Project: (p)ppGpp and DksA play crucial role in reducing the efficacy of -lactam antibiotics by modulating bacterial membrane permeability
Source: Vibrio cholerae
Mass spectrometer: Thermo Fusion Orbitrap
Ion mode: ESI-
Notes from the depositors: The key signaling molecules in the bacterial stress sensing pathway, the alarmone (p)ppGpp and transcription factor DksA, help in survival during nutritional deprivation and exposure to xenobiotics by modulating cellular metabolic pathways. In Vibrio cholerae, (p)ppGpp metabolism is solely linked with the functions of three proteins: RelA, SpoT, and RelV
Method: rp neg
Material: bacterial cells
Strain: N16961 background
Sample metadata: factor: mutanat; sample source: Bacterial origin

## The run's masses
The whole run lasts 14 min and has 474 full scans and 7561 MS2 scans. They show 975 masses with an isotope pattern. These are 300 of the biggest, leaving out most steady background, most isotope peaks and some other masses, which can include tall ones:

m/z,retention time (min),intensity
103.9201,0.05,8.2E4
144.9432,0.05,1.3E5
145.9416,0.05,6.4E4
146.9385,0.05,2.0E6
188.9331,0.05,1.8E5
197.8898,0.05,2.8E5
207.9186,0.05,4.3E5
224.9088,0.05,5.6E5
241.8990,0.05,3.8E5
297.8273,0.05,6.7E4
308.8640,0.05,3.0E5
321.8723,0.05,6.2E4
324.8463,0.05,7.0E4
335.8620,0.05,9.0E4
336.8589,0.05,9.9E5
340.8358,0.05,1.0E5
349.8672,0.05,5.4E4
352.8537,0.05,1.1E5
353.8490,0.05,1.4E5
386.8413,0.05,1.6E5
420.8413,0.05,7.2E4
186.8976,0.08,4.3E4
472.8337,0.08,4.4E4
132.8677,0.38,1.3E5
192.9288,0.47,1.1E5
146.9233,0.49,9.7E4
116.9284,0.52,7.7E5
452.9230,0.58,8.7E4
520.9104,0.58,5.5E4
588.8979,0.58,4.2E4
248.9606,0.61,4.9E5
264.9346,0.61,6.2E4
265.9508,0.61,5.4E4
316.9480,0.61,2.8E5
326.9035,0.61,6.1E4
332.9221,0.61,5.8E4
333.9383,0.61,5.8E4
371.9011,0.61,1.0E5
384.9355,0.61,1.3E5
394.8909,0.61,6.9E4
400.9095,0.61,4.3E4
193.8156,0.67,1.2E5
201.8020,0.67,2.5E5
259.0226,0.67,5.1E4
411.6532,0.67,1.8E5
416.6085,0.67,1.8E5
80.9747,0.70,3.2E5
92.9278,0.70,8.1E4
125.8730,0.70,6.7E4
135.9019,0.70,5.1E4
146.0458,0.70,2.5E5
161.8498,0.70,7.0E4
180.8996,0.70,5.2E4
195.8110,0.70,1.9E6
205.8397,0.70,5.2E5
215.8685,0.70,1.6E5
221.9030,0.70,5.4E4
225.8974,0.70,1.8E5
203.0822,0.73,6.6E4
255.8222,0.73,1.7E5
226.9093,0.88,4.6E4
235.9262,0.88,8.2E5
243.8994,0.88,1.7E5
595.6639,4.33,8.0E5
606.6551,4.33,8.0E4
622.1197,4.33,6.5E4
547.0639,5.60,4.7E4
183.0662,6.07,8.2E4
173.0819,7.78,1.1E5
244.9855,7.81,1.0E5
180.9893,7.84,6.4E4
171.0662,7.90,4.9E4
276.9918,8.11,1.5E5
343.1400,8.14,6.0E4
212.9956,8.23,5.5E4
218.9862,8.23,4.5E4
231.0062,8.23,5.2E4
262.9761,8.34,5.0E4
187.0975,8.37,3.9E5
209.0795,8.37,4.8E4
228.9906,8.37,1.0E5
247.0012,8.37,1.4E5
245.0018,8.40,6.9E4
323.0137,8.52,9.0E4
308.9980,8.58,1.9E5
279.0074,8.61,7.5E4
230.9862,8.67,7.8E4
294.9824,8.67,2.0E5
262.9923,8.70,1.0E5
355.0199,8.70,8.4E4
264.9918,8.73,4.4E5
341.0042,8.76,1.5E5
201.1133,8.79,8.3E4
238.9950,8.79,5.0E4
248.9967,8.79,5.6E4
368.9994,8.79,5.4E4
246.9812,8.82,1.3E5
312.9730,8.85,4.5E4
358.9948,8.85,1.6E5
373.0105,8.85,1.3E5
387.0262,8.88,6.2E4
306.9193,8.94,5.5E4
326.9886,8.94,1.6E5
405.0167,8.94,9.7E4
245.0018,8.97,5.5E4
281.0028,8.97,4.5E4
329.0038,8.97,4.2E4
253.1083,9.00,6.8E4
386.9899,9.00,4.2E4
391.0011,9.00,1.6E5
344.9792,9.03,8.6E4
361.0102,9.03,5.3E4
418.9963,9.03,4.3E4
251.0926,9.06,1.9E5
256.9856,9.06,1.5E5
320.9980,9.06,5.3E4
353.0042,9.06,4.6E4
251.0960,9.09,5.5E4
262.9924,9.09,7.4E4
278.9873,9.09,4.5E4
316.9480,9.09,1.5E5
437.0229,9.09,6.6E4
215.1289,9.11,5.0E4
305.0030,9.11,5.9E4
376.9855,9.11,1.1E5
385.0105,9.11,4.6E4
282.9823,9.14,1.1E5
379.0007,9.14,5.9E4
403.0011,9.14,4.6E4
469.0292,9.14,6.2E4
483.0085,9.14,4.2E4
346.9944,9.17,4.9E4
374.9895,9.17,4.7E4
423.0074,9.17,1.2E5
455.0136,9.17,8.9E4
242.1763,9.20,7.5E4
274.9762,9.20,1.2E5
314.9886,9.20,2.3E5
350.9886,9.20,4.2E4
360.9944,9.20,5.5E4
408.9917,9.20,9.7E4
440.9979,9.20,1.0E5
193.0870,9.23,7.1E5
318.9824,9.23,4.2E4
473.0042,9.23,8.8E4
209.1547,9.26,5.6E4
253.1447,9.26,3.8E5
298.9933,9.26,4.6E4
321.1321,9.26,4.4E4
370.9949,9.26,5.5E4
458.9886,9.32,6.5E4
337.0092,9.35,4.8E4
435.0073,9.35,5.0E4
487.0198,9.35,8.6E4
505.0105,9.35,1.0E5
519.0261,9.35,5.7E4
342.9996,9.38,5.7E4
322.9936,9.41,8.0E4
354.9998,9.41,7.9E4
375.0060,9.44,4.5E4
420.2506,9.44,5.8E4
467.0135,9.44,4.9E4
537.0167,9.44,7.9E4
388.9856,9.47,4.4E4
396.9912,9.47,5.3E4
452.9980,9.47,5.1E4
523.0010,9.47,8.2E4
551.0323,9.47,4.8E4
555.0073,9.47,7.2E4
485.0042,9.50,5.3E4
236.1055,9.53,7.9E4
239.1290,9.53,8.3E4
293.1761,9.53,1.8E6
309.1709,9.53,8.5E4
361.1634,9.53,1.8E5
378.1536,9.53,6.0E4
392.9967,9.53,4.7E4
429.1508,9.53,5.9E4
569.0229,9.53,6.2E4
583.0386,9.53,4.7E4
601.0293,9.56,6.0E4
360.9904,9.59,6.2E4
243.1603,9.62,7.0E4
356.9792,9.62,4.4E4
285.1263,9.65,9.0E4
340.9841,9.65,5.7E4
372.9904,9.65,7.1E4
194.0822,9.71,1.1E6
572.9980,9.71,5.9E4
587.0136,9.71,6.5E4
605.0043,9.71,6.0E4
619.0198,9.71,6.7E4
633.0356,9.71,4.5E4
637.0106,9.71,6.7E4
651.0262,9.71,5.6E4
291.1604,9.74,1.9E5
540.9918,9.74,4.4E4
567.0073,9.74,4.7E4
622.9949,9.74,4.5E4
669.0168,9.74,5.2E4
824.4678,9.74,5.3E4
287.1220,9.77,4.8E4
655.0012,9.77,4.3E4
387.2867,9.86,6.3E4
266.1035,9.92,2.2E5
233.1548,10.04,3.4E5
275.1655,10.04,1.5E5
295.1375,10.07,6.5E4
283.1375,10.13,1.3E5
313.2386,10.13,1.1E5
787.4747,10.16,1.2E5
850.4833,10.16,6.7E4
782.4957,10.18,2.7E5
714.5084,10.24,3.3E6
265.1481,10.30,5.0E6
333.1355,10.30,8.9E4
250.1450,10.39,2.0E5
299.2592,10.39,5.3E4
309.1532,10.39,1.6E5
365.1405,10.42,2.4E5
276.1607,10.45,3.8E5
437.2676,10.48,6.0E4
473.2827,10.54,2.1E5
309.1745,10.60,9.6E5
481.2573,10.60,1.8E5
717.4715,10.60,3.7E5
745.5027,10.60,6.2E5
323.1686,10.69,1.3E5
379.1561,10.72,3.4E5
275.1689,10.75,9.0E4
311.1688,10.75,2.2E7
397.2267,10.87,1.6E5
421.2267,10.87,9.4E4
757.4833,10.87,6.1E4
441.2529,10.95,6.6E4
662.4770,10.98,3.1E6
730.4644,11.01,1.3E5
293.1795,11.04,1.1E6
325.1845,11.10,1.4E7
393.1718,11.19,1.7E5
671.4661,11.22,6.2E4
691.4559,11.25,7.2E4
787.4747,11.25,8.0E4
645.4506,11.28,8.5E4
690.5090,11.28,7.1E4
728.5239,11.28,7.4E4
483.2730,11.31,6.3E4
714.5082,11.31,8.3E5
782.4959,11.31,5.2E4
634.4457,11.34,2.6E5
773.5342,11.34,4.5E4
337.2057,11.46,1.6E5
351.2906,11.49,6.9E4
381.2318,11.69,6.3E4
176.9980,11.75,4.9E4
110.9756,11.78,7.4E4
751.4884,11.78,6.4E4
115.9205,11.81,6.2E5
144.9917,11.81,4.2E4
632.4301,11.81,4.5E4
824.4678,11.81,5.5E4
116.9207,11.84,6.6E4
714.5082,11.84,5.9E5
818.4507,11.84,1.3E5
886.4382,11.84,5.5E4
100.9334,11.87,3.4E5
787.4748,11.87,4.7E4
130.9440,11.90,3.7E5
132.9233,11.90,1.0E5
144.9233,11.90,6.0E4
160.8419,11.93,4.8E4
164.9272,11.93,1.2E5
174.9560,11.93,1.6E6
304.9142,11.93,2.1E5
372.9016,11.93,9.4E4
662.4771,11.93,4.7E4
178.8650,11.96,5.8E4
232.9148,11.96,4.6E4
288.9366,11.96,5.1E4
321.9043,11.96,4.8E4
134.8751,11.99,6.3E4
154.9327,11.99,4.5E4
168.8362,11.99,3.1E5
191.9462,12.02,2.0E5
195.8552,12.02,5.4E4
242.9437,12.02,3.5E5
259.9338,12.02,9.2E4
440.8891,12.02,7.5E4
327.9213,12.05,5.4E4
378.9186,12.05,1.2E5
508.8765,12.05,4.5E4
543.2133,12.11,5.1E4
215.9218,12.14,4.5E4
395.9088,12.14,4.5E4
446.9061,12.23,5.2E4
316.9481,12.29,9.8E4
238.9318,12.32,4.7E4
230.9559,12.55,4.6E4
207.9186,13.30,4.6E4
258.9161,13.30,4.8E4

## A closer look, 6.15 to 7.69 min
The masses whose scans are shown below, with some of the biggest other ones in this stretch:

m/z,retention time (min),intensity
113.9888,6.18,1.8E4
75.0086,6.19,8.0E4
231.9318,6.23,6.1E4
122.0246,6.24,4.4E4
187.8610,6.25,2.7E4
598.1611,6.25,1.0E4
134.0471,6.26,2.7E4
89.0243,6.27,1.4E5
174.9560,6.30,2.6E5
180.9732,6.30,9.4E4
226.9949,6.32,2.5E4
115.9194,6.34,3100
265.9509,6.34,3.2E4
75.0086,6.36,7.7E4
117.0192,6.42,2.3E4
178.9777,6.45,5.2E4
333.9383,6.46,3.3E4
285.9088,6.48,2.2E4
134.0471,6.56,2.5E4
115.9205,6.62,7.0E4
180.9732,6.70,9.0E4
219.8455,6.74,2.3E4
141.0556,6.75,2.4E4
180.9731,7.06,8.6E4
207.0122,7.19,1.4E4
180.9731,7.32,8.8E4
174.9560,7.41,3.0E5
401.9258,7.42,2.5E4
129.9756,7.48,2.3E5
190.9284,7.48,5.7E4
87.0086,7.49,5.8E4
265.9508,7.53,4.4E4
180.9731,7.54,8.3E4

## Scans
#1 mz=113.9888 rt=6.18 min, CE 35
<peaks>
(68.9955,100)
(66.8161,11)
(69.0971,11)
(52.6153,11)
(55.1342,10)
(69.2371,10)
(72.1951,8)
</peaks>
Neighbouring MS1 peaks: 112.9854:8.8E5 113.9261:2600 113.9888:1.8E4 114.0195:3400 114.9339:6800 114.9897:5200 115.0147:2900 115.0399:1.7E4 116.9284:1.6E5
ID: Likely Trifluoroacetic acid, O=C(O)C(F)(F)F (C2HF3O2, [M-H]-). What was isolated is the M+1 isotope of that ion.

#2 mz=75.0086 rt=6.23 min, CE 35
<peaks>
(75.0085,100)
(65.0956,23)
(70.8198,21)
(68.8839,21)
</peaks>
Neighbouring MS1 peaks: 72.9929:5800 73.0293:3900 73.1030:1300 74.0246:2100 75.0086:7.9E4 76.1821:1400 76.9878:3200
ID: The ion is C2H3O3-. This scan alone may not settle the call.

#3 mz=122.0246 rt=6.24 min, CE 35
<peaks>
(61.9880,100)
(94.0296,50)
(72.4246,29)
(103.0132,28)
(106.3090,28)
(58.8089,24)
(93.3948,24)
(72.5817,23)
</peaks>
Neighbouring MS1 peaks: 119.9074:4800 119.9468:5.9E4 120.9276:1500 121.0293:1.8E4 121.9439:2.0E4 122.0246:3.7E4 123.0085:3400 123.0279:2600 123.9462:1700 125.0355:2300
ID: Ion formula probably C6H4NO2-. This scan alone may not settle the call. Some main peaks are unassigned, so the spectrum may be mixed.

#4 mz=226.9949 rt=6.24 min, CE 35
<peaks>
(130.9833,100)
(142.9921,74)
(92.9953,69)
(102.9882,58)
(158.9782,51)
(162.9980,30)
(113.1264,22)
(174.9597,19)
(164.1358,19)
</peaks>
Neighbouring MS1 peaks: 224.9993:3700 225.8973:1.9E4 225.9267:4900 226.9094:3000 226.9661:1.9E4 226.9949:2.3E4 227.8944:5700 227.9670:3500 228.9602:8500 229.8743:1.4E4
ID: Ion formula probably C5H2F7O2-. The call may need more than this one scan. Some main peaks are unassigned, so the spectrum may be mixed.

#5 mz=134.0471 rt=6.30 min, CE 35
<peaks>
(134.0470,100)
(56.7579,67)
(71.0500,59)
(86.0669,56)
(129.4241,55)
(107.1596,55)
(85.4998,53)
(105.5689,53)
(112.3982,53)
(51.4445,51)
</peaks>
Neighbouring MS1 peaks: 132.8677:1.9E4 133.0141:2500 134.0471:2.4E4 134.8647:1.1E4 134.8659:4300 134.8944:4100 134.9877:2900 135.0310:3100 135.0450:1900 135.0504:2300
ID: Ion formula probably C5H4N5-. This scan alone may not settle the call. Some main peaks are unassigned, so the spectrum may be mixed.

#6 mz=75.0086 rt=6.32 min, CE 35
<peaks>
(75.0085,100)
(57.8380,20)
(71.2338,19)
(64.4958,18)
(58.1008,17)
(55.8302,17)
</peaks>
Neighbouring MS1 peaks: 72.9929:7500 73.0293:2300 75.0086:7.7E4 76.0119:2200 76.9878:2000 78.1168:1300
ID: The ion is C2H3O3-. This scan alone may not settle the call.

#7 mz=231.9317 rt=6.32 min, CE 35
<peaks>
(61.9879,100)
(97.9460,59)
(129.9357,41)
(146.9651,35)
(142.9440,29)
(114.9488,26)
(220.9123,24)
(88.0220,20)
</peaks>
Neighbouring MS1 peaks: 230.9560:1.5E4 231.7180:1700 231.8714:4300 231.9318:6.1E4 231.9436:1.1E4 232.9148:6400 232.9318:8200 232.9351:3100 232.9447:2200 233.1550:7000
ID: Likely inorganic or metal-containing ion.

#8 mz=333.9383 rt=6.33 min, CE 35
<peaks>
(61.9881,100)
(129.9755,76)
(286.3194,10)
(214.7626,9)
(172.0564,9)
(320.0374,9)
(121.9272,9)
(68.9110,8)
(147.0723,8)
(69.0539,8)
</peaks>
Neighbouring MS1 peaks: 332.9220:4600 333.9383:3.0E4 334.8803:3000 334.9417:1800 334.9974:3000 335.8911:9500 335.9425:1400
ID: Likely salt cluster ion: C4NO7F6Na2-. This scan alone may not settle the call.

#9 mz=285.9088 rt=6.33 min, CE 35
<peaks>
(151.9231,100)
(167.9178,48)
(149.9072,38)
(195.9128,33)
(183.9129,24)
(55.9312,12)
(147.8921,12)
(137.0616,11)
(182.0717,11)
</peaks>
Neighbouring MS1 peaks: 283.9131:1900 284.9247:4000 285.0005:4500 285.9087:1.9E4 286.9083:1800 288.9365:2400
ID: Likely inorganic or metal-containing ion.

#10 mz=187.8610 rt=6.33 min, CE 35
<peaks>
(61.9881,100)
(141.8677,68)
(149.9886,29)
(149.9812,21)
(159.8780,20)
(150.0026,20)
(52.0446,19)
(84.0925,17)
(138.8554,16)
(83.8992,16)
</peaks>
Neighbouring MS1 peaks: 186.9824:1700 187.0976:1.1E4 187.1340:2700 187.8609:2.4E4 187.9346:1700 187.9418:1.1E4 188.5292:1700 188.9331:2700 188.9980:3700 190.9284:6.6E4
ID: Likely inorganic or metal-containing ion. This scan alone may not settle the call.

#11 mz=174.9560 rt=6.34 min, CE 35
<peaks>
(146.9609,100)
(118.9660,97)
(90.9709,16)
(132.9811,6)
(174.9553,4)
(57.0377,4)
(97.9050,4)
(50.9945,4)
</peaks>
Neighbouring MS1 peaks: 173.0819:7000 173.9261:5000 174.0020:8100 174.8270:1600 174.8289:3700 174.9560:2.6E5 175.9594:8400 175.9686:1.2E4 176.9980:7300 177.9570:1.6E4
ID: Likely calcium adduct ion: CaC3H3O6-.

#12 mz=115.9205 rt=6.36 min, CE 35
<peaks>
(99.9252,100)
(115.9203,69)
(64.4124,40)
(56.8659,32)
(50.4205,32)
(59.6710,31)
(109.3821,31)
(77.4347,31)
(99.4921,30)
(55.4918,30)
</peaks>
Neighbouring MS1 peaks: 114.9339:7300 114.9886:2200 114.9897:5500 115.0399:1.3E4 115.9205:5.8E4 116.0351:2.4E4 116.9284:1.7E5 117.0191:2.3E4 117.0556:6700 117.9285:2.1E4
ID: Likely inorganic or metal-containing ion. This scan alone may not settle the call.

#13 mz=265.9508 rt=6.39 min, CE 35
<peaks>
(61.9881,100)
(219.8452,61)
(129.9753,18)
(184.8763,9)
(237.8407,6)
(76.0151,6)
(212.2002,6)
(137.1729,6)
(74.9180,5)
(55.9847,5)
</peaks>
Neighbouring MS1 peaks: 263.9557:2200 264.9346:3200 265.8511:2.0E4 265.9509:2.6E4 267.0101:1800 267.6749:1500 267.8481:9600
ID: Likely salt cluster ion: C3H3NO9Na3-.

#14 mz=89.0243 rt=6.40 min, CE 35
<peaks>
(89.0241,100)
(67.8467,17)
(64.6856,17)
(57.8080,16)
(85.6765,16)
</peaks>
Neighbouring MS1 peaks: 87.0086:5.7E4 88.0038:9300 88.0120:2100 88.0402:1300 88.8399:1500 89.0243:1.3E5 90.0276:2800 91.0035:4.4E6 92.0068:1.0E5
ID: The ion is C3H5O3-. This scan alone may not settle the call.

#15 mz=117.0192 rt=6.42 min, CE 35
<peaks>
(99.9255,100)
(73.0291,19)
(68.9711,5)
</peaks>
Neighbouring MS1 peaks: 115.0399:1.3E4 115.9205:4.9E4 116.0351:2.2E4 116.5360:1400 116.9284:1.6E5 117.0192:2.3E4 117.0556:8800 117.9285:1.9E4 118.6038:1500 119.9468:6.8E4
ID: The ion is C4H5O4-. This scan alone may not settle the call. Some main peaks are unassigned, so the spectrum may be mixed. The spectrum may be mixed.

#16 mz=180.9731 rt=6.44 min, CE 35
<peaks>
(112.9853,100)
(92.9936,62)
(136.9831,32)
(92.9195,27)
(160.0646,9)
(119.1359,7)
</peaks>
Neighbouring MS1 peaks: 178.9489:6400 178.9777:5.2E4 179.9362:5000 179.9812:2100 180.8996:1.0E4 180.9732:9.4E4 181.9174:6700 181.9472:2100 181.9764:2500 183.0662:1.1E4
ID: The ion is C3HF3NaO4-. Another ion of the same compound would help confirm this.
Assigned peaks:
136.9831 C2HF3NaO2-
112.9853 C2F3O2-

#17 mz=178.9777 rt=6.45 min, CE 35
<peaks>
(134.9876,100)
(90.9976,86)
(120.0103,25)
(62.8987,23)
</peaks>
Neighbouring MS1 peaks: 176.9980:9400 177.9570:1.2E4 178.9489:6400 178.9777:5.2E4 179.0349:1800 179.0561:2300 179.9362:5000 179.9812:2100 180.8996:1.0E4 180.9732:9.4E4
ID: Likely inorganic or metal-containing ion. This scan alone may not settle the call.

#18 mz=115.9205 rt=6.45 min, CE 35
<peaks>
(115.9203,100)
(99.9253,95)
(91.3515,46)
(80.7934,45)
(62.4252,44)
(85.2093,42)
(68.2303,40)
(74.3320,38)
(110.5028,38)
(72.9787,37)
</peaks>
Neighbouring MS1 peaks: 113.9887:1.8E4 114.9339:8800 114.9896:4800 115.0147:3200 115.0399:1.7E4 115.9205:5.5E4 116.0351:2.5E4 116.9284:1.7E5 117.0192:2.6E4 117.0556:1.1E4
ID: Likely inorganic or metal-containing ion. This scan alone may not settle the call.

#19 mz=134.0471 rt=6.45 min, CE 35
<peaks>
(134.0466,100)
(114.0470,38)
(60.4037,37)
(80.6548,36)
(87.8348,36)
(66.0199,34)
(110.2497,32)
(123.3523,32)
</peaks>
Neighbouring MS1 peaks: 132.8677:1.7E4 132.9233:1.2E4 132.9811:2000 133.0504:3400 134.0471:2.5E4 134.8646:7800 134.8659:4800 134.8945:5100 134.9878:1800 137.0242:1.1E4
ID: Ion formula probably C5H4N5-. This scan alone may not settle the call. Some main peaks are unassigned, so the spectrum may be mixed.

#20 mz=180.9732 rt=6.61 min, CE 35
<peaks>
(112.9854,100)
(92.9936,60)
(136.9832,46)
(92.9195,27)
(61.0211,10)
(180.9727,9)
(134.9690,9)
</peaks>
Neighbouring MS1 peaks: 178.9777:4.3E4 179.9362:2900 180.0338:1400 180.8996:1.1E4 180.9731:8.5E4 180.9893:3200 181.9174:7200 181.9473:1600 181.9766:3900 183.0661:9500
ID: The ion is C3HF3NaO4-. Another ion of the same compound would help confirm this.
Assigned peaks:
180.9727 C3HF3NaO4- precursor
136.9832 C2HF3NaO2-
112.9854 C2F3O2-

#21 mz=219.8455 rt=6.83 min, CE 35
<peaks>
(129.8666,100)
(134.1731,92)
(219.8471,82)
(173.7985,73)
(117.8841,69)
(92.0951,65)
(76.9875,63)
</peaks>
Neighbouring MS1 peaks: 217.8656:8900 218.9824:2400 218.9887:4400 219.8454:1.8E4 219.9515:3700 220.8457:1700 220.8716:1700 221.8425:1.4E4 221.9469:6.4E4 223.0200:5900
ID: Likely inorganic or metal-containing ion.

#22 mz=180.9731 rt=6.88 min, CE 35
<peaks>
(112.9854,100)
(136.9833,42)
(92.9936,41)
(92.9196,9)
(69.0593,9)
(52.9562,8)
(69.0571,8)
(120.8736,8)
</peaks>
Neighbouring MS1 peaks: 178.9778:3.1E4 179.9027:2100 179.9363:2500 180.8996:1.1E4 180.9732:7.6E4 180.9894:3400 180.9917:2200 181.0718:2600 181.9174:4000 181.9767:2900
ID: The ion is C3HF3NaO4-. Another ion of the same compound would help confirm this.
Assigned peaks:
136.9833 C2HF3NaO2-
112.9854 C2F3O2-

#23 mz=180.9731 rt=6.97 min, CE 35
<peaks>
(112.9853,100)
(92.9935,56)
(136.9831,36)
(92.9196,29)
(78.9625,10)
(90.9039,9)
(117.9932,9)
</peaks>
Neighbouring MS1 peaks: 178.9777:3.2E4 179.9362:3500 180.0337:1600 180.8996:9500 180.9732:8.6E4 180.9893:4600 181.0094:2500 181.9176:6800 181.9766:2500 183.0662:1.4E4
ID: The ion is C3HF3NaO4-. Another ion of the same compound would help confirm this.
Assigned peaks:
136.9831 C2HF3NaO2-
112.9853 C2F3O2-

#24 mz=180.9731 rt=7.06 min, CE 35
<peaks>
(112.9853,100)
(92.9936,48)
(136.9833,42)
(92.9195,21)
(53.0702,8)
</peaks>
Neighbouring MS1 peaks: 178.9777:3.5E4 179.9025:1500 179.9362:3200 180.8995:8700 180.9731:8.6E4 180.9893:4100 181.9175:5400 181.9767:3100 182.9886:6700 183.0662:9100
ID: The ion is C3HF3NaO4-. Another ion of the same compound would help confirm this.
Assigned peaks:
136.9833 C2HF3NaO2-
112.9853 C2F3O2-

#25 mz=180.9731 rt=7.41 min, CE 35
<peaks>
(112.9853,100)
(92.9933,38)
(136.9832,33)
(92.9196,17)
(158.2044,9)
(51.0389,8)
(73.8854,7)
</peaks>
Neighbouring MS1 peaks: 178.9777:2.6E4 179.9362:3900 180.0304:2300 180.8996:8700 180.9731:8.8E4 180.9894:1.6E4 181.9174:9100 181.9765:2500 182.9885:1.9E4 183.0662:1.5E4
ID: The ion is C3HF3NaO4-. Another ion of the same compound would help confirm this.
Assigned peaks:
136.9832 C2HF3NaO2-
112.9853 C2F3O2-

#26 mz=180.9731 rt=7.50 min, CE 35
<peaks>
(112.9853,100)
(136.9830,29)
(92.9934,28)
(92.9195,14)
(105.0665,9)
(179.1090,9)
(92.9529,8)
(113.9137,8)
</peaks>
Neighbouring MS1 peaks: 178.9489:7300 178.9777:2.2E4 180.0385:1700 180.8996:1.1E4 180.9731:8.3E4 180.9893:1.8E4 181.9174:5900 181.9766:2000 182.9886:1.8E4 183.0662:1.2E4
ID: The ion is C3HF3NaO4-. Another ion of the same compound would help confirm this.
Assigned peaks:
136.9830 C2HF3NaO2-
112.9853 C2F3O2-

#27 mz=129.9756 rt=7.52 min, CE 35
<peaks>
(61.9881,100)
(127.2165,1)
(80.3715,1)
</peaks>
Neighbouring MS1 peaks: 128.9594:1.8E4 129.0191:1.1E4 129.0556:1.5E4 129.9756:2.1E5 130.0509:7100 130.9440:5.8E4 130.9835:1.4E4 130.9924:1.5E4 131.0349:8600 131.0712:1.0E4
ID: Likely inorganic or metal-containing ion. This scan alone may not settle the call.

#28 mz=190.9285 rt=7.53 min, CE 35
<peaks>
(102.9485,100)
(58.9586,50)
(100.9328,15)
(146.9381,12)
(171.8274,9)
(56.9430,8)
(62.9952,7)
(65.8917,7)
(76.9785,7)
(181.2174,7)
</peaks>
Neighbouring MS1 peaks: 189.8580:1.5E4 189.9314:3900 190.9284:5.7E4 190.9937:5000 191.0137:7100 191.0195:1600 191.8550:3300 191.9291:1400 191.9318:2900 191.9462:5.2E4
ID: Likely inorganic or metal-containing ion.

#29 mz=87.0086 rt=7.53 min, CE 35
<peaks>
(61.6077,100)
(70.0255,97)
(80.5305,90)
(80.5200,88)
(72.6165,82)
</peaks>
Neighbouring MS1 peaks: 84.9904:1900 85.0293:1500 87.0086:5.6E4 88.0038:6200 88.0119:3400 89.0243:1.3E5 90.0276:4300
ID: The ion is C3H3O3-. Possibly formed in the source. Some main peaks are unassigned, so the spectrum may be mixed.

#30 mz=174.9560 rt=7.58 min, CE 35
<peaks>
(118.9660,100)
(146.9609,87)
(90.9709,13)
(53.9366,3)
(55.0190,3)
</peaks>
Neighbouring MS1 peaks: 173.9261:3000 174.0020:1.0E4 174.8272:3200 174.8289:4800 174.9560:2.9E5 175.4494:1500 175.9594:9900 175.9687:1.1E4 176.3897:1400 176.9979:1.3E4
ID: Likely calcium adduct ion: CaC3H3O6-.

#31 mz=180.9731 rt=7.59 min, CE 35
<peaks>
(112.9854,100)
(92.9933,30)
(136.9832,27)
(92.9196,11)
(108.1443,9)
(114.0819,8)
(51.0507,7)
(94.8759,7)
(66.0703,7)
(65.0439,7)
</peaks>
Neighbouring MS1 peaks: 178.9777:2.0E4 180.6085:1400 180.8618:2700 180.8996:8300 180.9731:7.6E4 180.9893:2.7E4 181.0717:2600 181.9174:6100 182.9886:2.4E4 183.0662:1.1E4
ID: The ion is C3HF3NaO4-. Another ion of the same compound would help confirm this.
Assigned peaks:
136.9832 C2HF3NaO2-
112.9854 C2F3O2-

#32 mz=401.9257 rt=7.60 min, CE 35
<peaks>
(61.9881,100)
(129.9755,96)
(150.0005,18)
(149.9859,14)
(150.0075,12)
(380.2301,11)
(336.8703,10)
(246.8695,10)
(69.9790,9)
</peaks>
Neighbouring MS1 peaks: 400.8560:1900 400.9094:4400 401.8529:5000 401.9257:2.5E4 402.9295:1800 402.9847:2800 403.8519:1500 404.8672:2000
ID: Likely salt cluster ion: C5H5NO13Na5-.

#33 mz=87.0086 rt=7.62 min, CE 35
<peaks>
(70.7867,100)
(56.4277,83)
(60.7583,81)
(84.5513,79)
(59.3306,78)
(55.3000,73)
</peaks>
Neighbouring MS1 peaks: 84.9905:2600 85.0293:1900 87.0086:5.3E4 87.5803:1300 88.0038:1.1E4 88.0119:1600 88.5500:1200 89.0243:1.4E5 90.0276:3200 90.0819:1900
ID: The ion is C3H3O3-. Possibly formed in the source. Some main peaks are unassigned, so the spectrum may be mixed.

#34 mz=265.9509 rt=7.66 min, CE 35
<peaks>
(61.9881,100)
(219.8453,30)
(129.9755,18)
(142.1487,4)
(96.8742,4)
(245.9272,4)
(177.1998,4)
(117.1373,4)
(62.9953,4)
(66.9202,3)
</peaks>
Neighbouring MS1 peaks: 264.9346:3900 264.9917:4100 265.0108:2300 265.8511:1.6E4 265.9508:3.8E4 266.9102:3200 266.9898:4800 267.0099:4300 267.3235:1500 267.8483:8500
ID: Likely salt cluster ion: C3H3NO9Na3-.

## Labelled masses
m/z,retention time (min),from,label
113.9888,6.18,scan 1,perhaps an isotope peak of C2F3O2-
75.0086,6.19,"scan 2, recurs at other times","probably C2H3O3- (perhaps background, or a peak's tail)"
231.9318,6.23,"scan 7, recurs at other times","probably an inorganic or metal-containing ion (perhaps background, or a peak's tail)"
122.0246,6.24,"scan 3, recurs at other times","tentatively C6H4NO2- (the spectrum may be mixed) (perhaps background, or a peak's tail)"
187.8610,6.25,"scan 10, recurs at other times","probably an inorganic or metal-containing ion (perhaps background, or a peak's tail)"
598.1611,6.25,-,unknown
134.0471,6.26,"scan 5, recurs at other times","tentatively C5H4N5- (the spectrum may be mixed) (perhaps background, or a peak's tail)"
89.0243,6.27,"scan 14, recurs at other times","probably C3H5O3- (perhaps background, or a peak's tail)"
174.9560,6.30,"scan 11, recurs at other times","probably a calcium adduct ion (perhaps background, or a peak's tail)"
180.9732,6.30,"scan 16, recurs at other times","probably C3HF3NaO4- (perhaps background, or a peak's tail)"
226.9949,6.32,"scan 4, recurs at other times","tentatively C5H2F7O2- (the spectrum may be mixed) (perhaps background, or a peak's tail)"
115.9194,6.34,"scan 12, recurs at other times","probably an inorganic or metal-containing ion (perhaps background, or a peak's tail)"
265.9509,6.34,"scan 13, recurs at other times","probably a salt cluster ion (perhaps background, or a peak's tail)"
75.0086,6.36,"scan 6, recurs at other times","probably C2H3O3- (perhaps background, or a peak's tail)"
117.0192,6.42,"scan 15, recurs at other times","probably C4H5O4- (the spectrum may be mixed) (perhaps background, or a peak's tail)"
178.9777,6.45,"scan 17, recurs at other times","probably an inorganic or metal-containing ion (perhaps background, or a peak's tail)"
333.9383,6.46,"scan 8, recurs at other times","probably a salt cluster ion (perhaps background, or a peak's tail)"
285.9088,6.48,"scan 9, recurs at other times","probably an inorganic or metal-containing ion (perhaps background, or a peak's tail)"
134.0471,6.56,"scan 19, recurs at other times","tentatively C5H4N5- (the spectrum may be mixed) (perhaps background, or a peak's tail)"
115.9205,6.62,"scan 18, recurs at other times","probably an inorganic or metal-containing ion (perhaps background, or a peak's tail)"
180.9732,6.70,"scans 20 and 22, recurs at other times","probably C3HF3NaO4- (perhaps background, or a peak's tail)"
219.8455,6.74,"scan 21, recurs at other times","probably an inorganic or metal-containing ion (perhaps background, or a peak's tail)"
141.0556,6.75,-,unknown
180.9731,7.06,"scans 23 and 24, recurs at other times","probably C3HF3NaO4- (perhaps background, or a peak's tail)"
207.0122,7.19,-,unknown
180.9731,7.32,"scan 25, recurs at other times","probably C3HF3NaO4- (perhaps background, or a peak's tail)"
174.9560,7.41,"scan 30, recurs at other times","probably a calcium adduct ion (perhaps background, or a peak's tail)"
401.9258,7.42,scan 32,probably a salt cluster ion
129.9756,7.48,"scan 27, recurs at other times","probably an inorganic or metal-containing ion (perhaps background, or a peak's tail)"
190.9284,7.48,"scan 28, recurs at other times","probably an inorganic or metal-containing ion (perhaps background, or a peak's tail)"
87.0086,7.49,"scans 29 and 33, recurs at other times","probably C3H3O3- (the spectrum may be mixed) (perhaps background, or a peak's tail)"
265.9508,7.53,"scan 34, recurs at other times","probably a salt cluster ion (perhaps background, or a peak's tail)"
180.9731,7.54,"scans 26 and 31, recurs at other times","probably C3HF3NaO4- (perhaps background, or a peak's tail)"